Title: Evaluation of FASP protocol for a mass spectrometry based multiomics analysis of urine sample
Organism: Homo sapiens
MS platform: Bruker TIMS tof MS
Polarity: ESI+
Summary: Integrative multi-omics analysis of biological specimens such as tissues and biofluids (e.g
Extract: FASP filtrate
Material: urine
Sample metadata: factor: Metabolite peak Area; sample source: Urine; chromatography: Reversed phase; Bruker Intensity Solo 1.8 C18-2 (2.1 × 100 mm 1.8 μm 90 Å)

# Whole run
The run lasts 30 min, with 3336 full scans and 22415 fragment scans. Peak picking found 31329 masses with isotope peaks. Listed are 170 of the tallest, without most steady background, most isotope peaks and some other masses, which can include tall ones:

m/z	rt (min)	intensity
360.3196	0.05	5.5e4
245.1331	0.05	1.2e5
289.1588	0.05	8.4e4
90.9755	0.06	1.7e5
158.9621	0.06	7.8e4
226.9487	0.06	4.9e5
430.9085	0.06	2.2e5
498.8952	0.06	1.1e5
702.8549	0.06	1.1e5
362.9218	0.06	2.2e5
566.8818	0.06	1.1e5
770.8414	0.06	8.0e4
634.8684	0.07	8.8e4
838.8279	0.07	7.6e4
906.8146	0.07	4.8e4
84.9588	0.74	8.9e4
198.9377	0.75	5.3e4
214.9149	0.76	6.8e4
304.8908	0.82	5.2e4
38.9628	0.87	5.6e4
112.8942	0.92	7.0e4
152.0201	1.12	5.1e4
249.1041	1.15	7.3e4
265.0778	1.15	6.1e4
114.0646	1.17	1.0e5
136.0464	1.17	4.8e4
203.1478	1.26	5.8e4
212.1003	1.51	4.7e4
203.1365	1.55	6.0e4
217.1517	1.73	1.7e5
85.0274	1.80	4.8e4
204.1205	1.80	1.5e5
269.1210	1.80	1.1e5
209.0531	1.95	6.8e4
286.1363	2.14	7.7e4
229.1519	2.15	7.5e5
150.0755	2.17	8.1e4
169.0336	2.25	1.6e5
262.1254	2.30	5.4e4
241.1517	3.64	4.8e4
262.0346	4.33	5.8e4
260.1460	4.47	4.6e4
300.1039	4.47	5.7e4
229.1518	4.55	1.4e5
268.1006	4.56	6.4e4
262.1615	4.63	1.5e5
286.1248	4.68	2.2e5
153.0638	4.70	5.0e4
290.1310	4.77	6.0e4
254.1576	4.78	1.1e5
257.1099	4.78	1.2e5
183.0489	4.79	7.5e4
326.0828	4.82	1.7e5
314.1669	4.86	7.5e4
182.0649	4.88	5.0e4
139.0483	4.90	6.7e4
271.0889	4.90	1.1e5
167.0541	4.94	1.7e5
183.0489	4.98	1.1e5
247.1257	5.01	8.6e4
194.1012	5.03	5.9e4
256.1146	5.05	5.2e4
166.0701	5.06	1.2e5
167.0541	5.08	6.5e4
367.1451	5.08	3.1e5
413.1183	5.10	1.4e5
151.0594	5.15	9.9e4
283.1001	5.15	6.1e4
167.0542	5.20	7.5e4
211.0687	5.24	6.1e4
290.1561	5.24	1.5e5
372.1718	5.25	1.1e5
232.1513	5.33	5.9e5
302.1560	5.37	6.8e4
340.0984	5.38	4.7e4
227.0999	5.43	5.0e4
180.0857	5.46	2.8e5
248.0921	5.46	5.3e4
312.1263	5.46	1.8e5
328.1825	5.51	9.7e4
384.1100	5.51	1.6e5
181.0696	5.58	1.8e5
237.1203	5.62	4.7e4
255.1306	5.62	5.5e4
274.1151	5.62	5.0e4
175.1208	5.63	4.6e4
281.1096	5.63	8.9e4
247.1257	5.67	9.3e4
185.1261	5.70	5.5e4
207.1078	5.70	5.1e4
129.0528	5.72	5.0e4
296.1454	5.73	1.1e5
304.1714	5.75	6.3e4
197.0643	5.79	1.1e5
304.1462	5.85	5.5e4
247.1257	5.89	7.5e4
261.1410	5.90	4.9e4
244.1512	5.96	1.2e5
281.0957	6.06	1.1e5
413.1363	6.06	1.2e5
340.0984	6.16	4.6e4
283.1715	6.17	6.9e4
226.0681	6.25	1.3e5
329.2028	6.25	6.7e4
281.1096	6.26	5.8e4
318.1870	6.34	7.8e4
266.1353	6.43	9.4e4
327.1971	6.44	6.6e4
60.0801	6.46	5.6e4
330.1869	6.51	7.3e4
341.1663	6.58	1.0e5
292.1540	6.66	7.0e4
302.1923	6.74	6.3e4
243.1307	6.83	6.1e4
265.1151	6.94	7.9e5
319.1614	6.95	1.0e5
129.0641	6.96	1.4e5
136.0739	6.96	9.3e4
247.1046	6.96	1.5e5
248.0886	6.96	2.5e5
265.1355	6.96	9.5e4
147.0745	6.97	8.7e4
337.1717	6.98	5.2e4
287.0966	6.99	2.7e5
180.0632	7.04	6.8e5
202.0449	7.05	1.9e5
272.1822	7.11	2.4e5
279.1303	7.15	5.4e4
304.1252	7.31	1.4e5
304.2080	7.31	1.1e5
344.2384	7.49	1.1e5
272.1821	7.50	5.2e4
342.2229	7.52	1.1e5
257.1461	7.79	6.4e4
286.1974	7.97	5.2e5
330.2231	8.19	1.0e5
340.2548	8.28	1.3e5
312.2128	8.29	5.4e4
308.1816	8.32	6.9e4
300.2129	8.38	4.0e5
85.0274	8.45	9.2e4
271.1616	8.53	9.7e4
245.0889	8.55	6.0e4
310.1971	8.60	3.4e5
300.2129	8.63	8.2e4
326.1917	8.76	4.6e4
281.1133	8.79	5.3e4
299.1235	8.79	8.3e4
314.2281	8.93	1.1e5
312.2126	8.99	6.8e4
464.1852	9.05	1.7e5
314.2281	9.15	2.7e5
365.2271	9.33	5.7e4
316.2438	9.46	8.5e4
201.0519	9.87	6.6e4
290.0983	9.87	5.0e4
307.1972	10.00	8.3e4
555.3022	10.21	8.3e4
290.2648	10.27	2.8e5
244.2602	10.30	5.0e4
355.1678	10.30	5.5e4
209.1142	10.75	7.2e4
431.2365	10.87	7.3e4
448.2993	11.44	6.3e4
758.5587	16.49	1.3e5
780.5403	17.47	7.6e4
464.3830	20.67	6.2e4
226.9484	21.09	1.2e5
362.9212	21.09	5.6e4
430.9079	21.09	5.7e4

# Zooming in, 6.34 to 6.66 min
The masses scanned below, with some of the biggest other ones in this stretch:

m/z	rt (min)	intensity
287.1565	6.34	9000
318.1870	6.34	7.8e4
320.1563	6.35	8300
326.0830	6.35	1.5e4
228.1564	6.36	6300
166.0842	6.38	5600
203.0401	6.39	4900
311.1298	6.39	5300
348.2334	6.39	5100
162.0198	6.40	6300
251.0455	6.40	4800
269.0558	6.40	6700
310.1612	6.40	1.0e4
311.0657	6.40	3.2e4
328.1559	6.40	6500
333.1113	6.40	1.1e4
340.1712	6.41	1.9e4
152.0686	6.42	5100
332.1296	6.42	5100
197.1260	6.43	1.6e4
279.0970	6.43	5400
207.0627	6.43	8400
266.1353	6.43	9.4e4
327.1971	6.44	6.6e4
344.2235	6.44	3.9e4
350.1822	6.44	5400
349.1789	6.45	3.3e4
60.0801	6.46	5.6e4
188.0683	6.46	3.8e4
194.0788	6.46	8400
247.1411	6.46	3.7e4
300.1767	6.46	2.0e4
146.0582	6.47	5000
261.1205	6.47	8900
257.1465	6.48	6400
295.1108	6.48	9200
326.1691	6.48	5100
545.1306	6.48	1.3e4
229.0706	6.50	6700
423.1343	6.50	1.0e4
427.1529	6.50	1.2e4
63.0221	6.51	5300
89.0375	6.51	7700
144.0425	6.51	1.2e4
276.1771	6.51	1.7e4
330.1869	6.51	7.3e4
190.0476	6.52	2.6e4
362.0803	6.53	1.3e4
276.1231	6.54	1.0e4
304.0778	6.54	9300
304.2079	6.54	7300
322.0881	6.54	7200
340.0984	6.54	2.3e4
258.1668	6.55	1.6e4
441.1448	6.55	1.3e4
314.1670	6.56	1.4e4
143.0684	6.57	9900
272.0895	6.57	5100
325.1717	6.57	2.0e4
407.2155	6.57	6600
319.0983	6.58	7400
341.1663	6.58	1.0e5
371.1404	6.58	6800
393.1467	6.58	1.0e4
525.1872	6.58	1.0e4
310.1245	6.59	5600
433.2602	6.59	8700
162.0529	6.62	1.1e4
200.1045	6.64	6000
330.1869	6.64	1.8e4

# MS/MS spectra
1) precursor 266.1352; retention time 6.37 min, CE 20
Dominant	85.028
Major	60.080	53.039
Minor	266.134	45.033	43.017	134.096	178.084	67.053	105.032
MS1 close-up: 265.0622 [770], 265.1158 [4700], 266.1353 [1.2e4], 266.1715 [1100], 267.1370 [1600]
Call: The ion is C14H20NO4+. This scan alone may not settle the call.
Fragment ions: 43.017: C2H3O+ | 45.033: C2H5O+ | 53.039: C4H5+ | 60.080: C3H10N+ | 67.053: C5H7+ (C9H13NO4 lost) | 85.028: C4H5O2+ (C10H15NO2 lost) | 105.032: C7H5O+ (C7H15NO3 lost) | 134.096: C9H12N+ (C5H8O4 lost) | 178.084: C10H12NO2+ (C4H8O2 lost)

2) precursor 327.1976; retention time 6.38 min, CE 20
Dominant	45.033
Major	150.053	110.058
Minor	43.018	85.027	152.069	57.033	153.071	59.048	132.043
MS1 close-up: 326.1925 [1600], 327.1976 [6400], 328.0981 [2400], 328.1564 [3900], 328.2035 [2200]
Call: C14H31O8+; most likely C14H30O8 as [M+H]+. No structure assigned. Likely class: Organooxygen compounds.
Fragment ions: 43.018: C2H3O+ | 45.033: C2H5O+ | 57.033: C3H5O+ | 59.048: C3H7O+ | 85.027: C4H5O2+

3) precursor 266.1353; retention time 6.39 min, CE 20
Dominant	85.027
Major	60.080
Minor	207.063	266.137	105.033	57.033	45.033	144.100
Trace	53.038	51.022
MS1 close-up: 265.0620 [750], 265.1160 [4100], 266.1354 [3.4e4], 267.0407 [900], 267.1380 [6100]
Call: The ion is C14H20NO4+.
Fragment ions: 45.033: C2H5O+ | 53.038: C4H5+ | 57.033: C3H5O+ | 60.080: C3H10N+ | 85.027: C4H5O2+ (C10H15NO2 lost) | 105.033: C7H5O+ (C7H15NO3 lost) | 144.100: C7H14NO2+ (C7H6O2 lost) | 207.063: C11H11O4+ (C3H9N lost) | 266.137: precursor

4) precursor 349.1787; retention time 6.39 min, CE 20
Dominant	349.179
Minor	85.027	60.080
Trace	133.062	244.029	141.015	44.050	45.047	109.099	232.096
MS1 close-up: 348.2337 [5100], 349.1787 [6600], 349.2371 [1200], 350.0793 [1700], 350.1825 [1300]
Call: Comes out with scan 2, and together they fit one molecule, C14H30O8, as [M+H]+ there and [M+Na]+ here. That would make the ion C14H30NaO8+.

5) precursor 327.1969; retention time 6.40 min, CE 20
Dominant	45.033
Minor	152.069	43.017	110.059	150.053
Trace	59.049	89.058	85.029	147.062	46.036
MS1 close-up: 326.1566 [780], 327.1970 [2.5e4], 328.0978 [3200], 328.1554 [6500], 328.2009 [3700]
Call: C14H31O8+; most likely C14H30O8 as [M+H]+. No structure assigned. Likely class: Organooxygen compounds.
Fragment ions: 43.017: C2H3O+ | 45.033: C2H5O+ | 59.049: C3H7O+

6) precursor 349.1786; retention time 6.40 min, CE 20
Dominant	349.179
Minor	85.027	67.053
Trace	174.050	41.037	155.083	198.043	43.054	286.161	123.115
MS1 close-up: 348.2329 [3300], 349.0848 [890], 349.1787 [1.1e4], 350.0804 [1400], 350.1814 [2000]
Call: Appears at about the same time as scan 2, and the two masses fit one molecule, C14H30O8, as [M+H]+ there and [M+Na]+ here. Without that clue: Small ions: 43.054 C3H7+, 41.037 C3H5+.

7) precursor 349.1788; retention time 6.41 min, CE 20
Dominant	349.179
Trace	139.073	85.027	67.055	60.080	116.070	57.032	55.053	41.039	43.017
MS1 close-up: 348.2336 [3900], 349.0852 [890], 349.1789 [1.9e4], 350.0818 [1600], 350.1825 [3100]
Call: Appears at about the same time as scan 2, and together they fit one molecule, C14H30O8, as [M+H]+ there and [M+Na]+ here. That would make the ion C14H30NaO8+.

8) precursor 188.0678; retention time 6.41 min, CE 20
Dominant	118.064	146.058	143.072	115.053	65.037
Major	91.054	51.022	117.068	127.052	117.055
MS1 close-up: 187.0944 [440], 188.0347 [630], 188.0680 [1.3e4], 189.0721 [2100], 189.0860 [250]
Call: Best ion formula, uncertain: C11H10NO2+.
Fragment ions: 51.022: C4H3+ (C7H7NO2 lost) | 65.037: C5H5+ (C6H5NO2 lost) | 91.054: C7H7+ (C4H3NO2 lost) | 115.053: C9H7+ (C2H3NO2 lost) | 117.068: C9H9+ (C2HNO2 lost) | 118.064: C8H8N+ (C3H2O2 lost) | 127.052: C10H7+ (CH3NO2 lost) | 146.058: C9H8NO+ (C2H2O lost)

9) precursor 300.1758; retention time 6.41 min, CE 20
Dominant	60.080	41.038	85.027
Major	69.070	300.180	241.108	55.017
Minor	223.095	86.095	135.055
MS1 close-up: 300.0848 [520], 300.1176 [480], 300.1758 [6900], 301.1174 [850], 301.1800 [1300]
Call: The ion is C15H26NO5+. This scan alone may not settle the call.
Fragment ions: 41.038: C3H5+ | 55.017: C3H3O+ | 60.080: C3H10N+ | 69.070: C5H9+ | 85.027: C4H5O2+ | 86.095: C5H12N+ | 223.095: C12H15O4+ | 241.108: C12H17O5+ (C3H9N lost) | 300.180: precursor

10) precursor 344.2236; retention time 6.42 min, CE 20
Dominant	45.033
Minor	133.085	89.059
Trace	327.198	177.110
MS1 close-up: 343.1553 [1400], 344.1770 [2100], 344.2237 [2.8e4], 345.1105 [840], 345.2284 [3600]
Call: Elutes with scan 2, and together they fit one molecule, C14H30O8, as [M+H]+ there and [M+NH4]+ here. [M+NH4]+ of C14H30O8, probably heptaethylene glycol, OCCOCCOCCOCCOCCOCCOCCO. Likely class: Organooxygen compounds.
Fragment ions: 45.033: C2H5O+ | 89.059: C4H9O2+ (*CCOCCO) | 133.085: C6H13O3+ (*CCOCCOCCO) | 327.198: C14H31O8+ (NH3 lost)
Possible structures for C14H30O8 [M+NH4]+ (probability): heptaethylene glycol, OCCOCCOCCOCCOCCOCCOCCO (87%) | not listed (13%)

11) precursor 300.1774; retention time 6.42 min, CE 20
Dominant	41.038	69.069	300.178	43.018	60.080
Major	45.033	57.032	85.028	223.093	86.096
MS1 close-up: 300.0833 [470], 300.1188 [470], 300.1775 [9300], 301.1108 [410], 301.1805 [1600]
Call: The ion is C15H26NO5+. This scan alone may not settle the call.
Fragment ions: 41.038: C3H5+ | 43.018: C2H3O+ | 45.033: C2H5O+ | 57.032: C3H5O+ | 60.080: C3H10N+ | 69.069: C5H9+ | 85.028: C4H5O2+ | 86.096: C5H12N+ | 223.093: C12H15O4+ | 300.178: precursor

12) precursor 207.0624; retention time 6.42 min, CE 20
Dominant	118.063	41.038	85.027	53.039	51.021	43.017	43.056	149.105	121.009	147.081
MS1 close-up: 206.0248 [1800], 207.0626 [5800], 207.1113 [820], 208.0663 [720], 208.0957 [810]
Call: Elutes with scan 3, whose fragments include this mass, so it may be a piece formed before the scan. Without that clue: Best ion formula, uncertain: C11H11O4+. This scan alone may not settle the call.
Fragment ions: 41.038: C3H5+ (C8H6O4 lost) | 43.017: C2H3O+ (C9H8O3 lost) | 43.056: C3H7+ (C8H4O4 lost) | 51.021: C4H3+ (C7H8O4 lost) | 53.039: C4H5+ (C7H6O4 lost) | 85.027: C4H5O2+ (C7H6O2 lost)

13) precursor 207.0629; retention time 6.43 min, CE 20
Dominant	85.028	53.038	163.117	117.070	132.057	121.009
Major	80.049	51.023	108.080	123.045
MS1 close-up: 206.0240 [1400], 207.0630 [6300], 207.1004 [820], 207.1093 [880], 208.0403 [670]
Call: Appears at about the same time as scan 3, which has this ion among its fragments, so it may be a piece broken off in the ion source. From this scan alone: Best ion formula, uncertain: C11H11O4+. This scan alone may not settle the call.

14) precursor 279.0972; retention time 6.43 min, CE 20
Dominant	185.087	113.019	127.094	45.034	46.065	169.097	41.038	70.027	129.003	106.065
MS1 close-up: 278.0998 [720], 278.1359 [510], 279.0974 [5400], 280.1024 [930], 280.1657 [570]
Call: Small ions: 70.027 C3H4NO+, 46.065 C2H8N+, 45.034 C2H5O+, 41.038 C3H5+.

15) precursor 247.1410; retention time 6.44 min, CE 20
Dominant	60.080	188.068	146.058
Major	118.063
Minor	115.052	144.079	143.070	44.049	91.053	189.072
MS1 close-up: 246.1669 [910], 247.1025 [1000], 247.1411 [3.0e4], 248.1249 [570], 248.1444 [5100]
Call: [M]+ of C14H19N2O2, probably Hypaphorine, C[N+](C)(C)C(Cc1c[nH]c2ccccc12)C(=O)O. Likely class: Carboxylic acids and derivatives.
Fragment ions: 44.049: C2H6N+ | 60.080: C3H10N+ protonated trimethylamine | 91.053: C7H7+ (C7H12N2O2 lost) | 115.052: C9H7+ (C5H12N2O2 lost) | 118.063: C8H8N+ (*c1c[nH]c2ccccc12) | 144.079: C10H10N+ (C4H9NO2 lost) | 146.058: C9H8NO+ (C5H11NO lost) | 188.068: C11H10NO2+ (*C(Cc1c[nH]c2ccccc12)C(=O)O)
Possible structures for C14H19N2O2 [M]+ (probability): Hypaphorine, C[N+](C)(C)C(Cc1c[nH]c2ccccc12)C(=O)O (89%) | not listed (11%)

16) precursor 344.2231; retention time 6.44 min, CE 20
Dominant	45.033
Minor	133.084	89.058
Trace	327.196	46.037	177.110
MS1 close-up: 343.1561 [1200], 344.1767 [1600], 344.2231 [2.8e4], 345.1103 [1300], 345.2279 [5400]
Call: Comes out with scan 2, and together they fit one molecule, C14H30O8, as [M+H]+ there and [M+NH4]+ here. [M+NH4]+ of C14H30O8, probably heptaethylene glycol, OCCOCCOCCOCCOCCOCCOCCO. Likely class: Organooxygen compounds.
Fragment ions: 45.033: C2H5O+ | 89.058: C4H9O2+ (*CCOCCO) | 133.084: C6H13O3+ (*CCOCCOCCO)
Possible structures for C14H30O8 [M+NH4]+ (probability): heptaethylene glycol, OCCOCCOCCOCCOCCOCCOCCO (87%) | not listed (13%)

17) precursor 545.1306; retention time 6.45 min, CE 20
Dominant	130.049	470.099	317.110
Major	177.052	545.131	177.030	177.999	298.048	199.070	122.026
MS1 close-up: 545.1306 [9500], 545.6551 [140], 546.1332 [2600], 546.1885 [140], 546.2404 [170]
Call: Losses from the precursor: C2H5NO2 to 470.099.

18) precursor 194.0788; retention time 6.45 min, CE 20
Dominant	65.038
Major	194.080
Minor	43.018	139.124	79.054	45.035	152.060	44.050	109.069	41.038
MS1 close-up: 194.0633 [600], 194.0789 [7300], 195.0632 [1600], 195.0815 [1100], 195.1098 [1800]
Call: Best ion formula, uncertain: C10H12NO3+. This scan alone may not settle the call.
Fragment ions: 41.038: C3H5+ (C7H7NO3 lost) | 43.018: C2H3O+ (C8H9NO2 lost) | 44.050: C2H6N+ (C8H6O3 lost) | 65.038: C5H5+ (C5H7NO3 lost) | 79.054: C6H7+ (C4H5NO3 lost) | 194.080: precursor

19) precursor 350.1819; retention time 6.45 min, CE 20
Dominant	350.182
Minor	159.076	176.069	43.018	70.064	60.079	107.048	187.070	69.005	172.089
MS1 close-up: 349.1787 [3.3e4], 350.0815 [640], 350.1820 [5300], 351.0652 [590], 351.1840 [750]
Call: Small ions: 70.064 C4H8N+, 60.079 C3H10N+, 43.018 C2H3O+.

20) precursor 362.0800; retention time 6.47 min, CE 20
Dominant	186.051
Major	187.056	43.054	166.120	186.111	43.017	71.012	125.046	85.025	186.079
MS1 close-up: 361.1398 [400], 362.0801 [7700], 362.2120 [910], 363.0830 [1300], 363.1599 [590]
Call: Losses from the precursor: C6H8O6 to 186.051. Small ions: 71.012 C3H3O2+, 43.054 C3H7+, 43.017 C2H3O+.

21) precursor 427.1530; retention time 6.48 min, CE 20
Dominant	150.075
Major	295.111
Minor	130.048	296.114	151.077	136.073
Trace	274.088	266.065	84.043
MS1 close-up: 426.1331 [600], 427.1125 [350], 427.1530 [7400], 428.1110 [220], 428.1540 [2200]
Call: Tentatively CC(O)C(NC(=O)N(C)c1ncnc2c1ncn2C1OC(CO)C(O)C1O)C(=O)O (C16H22N6O8, [M+H]+).
Fragment ions: 274.088: C11H16NO7+ (C5H7N5O lost)
Possible structures for C16H22N6O8 [M+H]+ (probability): CC(O)C(NC(=O)N(C)c1ncnc2c1ncn2C1OC(CO)C(O)C1O)C(=O)O (59%) | not listed (41%)

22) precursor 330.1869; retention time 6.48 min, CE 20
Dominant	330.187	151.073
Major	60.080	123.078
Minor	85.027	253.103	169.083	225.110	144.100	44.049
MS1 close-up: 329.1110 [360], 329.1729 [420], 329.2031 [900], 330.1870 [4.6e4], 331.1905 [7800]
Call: C16H28NO6+; most likely C16H27NO6 as [M+H]+. No structure assigned. Likely class: Fatty Acyls.
Fragment ions: 44.049: C2H6N+ | 60.080: C3H10N+ | 85.027: C4H5O2+ | 123.078: C8H11O+ | 144.100: C7H14NO2+ (C9H14O4 lost) | 151.073: C9H11O2+ (C7H17NO4 lost) | 169.083: C9H13O3+ (C7H15NO3 lost) | 225.110: C12H17O4+ (C4H11NO2 lost) | 253.103: C13H17O5+ | 330.187: precursor

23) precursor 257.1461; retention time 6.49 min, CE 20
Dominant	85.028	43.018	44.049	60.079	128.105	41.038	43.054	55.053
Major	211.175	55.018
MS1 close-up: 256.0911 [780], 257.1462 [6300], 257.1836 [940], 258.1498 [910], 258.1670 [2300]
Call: Losses from the precursor: C5H7NO3 to 128.105. Small ions: 60.079 C3H10N+, 55.053 C4H7+, 55.018 C3H3O+, 44.049 C2H6N+, 43.054 C3H7+, 43.018 C2H3O+, 41.038 C3H5+. Candidate ion formulas, none certain: C12H21N2O4+ 0.15.

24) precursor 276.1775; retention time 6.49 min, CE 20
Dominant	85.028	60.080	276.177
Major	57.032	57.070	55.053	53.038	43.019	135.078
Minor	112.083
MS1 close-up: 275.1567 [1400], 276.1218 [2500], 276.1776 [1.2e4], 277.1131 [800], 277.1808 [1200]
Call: Level 3: CAR 6:0;O | C13H25NO5 | [M+H]+.
Fragment ions: 43.019: C2H3O+ | 53.038: C4H5+ | 55.053: C4H7+ | 57.032: C3H5O+ | 57.070: C4H9+ | 60.080: C3H10N+ | 85.028: C4H5O2+ (C9H21NO3 lost) | 276.177: precursor

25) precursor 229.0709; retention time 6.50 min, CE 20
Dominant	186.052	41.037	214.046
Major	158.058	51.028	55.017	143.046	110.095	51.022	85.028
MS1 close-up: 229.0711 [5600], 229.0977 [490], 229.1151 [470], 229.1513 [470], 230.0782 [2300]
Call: Candidate ion formulas, none certain: C11H9N4O2+ 0.52. Top candidate: [M+H]+ of C11H8N4O2. Under C11H9N4O2+: fragments: 85.028 C4H5O2+, 55.017 C3H3O+, 51.022 C4H3+, 41.037 C3H5+.

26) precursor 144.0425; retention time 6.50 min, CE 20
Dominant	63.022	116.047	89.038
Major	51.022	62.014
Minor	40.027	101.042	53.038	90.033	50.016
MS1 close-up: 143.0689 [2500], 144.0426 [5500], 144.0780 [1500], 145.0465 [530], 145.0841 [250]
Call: The ion is C9H6NO+. Possibly formed in the source.
Fragment ions: 51.022: C4H3+ (C5H3NO lost) | 63.022: C5H3+ (C4H3NO lost) | 89.038: C7H5+ (C2HNO lost) | 90.033: C6H4N+ (C3H2O lost) | 116.047: C8H6N+ (CO lost)

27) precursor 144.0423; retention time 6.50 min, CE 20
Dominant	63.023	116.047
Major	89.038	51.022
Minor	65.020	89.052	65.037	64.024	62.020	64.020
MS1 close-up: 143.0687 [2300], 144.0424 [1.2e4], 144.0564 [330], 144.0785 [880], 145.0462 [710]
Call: The ion is C9H6NO+. Possibly formed in the source.
Fragment ions: 51.022: C4H3+ (C5H3NO lost) | 63.023: C5H3+ (C4H3NO lost) | 89.038: C7H5+ (C2HNO lost) | 116.047: C8H6N+ (CO lost)

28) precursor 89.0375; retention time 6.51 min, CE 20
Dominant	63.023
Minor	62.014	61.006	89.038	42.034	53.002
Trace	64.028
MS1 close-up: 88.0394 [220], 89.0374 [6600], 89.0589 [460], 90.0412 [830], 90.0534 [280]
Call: Elutes with scan 26, whose fragments include this mass, so it may be a piece broken off in the ion source. Going by this scan only: Best ion formula, uncertain: C7H5+.
Fragment ions: 63.023: C5H3+ (C2H2 lost) | 89.038: precursor

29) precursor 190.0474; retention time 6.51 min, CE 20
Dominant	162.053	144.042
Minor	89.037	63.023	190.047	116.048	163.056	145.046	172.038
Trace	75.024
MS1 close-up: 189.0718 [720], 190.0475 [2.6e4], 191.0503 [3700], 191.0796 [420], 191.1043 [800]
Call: The ion is C10H8NO3+.
Fragment ions: 63.023: C5H3+ (C5H5NO3 lost) | 89.037: C7H5+ (C3H3NO3 lost) | 116.048: C8H6N+ (C2H2O3 lost) | 144.042: C9H6NO+ (CH2O2 lost) | 162.053: C9H8NO2+ (CO lost) | 172.038: C10H6NO2+ (H2O lost) | 190.047: precursor

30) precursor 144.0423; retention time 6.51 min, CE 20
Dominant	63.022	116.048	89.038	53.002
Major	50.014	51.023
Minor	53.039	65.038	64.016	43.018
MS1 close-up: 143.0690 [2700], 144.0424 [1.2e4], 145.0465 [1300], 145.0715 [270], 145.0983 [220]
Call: Elutes with scan 29, which has this ion among its fragments, so it may be a piece formed before the scan. Going by this scan only: The ion is C9H6NO+. Possibly formed in the source.
Fragment ions: 51.023: C4H3+ (C5H3NO lost) | 53.002: C3HO+ (C6H5N lost) | 63.022: C5H3+ (C4H3NO lost) | 64.016: C4H2N+ (C5H4O lost) | 89.038: C7H5+ (C2HNO lost) | 116.048: C8H6N+ (CO lost)

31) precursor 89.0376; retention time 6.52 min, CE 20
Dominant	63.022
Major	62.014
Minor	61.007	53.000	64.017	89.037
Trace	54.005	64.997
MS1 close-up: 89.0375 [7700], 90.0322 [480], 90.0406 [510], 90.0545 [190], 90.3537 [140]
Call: Comes out with scan 26, whose fragments include this mass, so it may be a piece formed before the scan. From this scan alone: Best ion formula, uncertain: C7H5+.
Fragment ions: 63.022: C5H3+ (C2H2 lost) | 89.037: precursor

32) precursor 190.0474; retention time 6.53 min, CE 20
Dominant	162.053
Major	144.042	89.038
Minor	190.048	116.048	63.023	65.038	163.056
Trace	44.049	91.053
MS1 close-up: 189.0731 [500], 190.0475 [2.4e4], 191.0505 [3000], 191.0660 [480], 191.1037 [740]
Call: The ion is C10H8NO3+. Likely class: Quinolines and derivatives.
Fragment ions: 63.023: C5H3+ (C5H5NO3 lost) | 65.038: C5H5+ (C5H3NO3 lost) | 89.038: C7H5+ (C3H3NO3 lost) | 116.048: C8H6N+ (C2H2O3 lost) | 144.042: C9H6NO+ (CH2O2 lost) | 162.053: C9H8NO2+ (CO lost) | 190.048: precursor

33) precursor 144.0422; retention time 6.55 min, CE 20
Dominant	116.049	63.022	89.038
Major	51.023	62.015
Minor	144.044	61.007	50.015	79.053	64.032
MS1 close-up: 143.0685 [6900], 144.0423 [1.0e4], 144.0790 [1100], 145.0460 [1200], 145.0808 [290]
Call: Comes out with scan 29, whose fragments include this mass, so it may be a piece broken off in the ion source. Going by this scan only: The ion is C9H6NO+. Possibly formed in the source.
Fragment ions: 51.023: C4H3+ (C5H3NO lost) | 63.022: C5H3+ (C4H3NO lost) | 89.038: C7H5+ (C2HNO lost) | 116.049: C8H6N+ (CO lost) | 144.044: precursor

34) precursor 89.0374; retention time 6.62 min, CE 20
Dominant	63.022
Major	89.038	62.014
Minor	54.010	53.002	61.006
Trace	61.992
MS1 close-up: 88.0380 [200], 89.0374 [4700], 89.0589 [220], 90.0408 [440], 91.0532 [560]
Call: Appears at about the same time as scan 26, whose fragments include this mass, so it may be a piece broken off in the ion source. From this scan alone: Best ion formula, uncertain: C7H5+.
Fragment ions: 63.022: C5H3+ (C2H2 lost) | 89.038: precursor

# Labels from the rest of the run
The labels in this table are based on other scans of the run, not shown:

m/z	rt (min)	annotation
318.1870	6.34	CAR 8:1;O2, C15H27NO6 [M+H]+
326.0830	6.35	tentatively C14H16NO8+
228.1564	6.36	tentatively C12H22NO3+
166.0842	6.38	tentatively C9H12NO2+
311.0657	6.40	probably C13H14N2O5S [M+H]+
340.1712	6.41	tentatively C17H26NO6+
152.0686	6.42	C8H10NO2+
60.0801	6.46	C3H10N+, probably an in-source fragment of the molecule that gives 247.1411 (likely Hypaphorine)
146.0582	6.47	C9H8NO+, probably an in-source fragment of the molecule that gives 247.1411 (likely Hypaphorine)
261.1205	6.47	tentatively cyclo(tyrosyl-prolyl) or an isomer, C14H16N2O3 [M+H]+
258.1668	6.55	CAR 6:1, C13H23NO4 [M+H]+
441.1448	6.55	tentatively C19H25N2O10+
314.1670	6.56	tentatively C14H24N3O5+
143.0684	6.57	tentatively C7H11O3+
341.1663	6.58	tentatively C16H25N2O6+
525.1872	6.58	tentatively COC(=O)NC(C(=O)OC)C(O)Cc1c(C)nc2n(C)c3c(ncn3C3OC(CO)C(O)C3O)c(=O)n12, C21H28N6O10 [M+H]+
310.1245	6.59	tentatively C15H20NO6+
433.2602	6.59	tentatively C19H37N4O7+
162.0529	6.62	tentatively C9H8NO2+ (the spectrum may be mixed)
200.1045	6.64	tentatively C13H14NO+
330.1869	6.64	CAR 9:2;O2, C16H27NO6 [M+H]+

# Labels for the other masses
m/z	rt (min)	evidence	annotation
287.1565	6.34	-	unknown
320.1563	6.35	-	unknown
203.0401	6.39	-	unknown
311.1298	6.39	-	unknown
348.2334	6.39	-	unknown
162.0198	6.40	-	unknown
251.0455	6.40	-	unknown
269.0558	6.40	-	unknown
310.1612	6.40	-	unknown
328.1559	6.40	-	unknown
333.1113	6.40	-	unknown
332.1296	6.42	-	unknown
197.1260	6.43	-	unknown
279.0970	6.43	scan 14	unknown
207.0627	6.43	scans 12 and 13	tentatively C11H11O4+
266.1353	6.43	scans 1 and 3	probably C14H20NO4+
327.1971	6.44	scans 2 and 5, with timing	probably [M+H]+ of the molecule that gives 344.2235 (likely heptaethylene glycol), usually a lab contaminant
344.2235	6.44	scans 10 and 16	likely heptaethylene glycol, C14H30O8 [M+NH4]+, usually a lab contaminant
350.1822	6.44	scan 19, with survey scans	probably an isotope peak of 349.1789
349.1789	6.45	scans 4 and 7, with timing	probably [M+Na]+ of the molecule that gives 344.2235 (likely heptaethylene glycol), usually a lab contaminant
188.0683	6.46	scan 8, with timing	C11H10NO2+, probably an in-source fragment of the molecule that gives 247.1411 (likely Hypaphorine)
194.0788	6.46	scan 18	tentatively C10H12NO3+
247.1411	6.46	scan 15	likely Hypaphorine, C14H19N2O2 [M]+
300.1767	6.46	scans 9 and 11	probably C15H26NO5+
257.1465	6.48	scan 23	unknown
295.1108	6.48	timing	probably an in-source fragment of the molecule that gives 427.1529 (C16H22N6O8)
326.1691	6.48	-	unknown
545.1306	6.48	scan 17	unknown
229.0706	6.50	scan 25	unknown
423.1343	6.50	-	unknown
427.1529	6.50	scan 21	tentatively CC(O)C(NC(=O)N(C)c1ncnc2c1ncn2C1OC(CO)C(O)C1O)C(=O)O, C16H22N6O8 [M+H]+
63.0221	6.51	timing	probably an in-source fragment of the molecule that gives 190.0476 (C10H8NO3+)
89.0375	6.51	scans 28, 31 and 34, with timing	C7H5+, probably an in-source fragment of the molecule that gives 190.0476 (C10H8NO3+)
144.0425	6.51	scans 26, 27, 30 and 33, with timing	C9H6NO+, probably an in-source fragment of the molecule that gives 190.0476 (C10H8NO3+)
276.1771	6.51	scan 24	CAR 6:0;O, C13H25NO5 [M+H]+
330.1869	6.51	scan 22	probably C16H27NO6 [M+H]+
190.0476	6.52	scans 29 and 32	C10H8NO3+
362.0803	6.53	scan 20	unknown
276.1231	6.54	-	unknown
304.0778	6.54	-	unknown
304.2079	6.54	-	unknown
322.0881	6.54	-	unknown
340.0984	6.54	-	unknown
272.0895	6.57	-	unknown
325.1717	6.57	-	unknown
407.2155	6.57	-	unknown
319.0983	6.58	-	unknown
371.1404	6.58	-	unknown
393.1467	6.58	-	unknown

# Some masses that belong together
- At 6.44 min, 3 masses probably come from one molecule, likely heptaethylene glycol (C14H30O8), usually a lab contaminant: 344.2235 [M+NH4]+, 327.1971 [M+H]+ and 349.1789 [M+Na]+.
- At 6.46 min, 4 masses probably come from one molecule, likely Hypaphorine (C14H19N2O2): 247.1411 [M]+, 60.0801 fragment, 146.0582 fragment and 188.0683 fragment.
- At 6.50 min, 2 masses probably come from one molecule, tentatively CC(O)C(NC(=O)N(C)c1ncnc2c1ncn2C1OC(CO)C(O)C1O)C(=O)O (C16H22N6O8): 427.1529 [M+H]+ and 295.1108 fragment.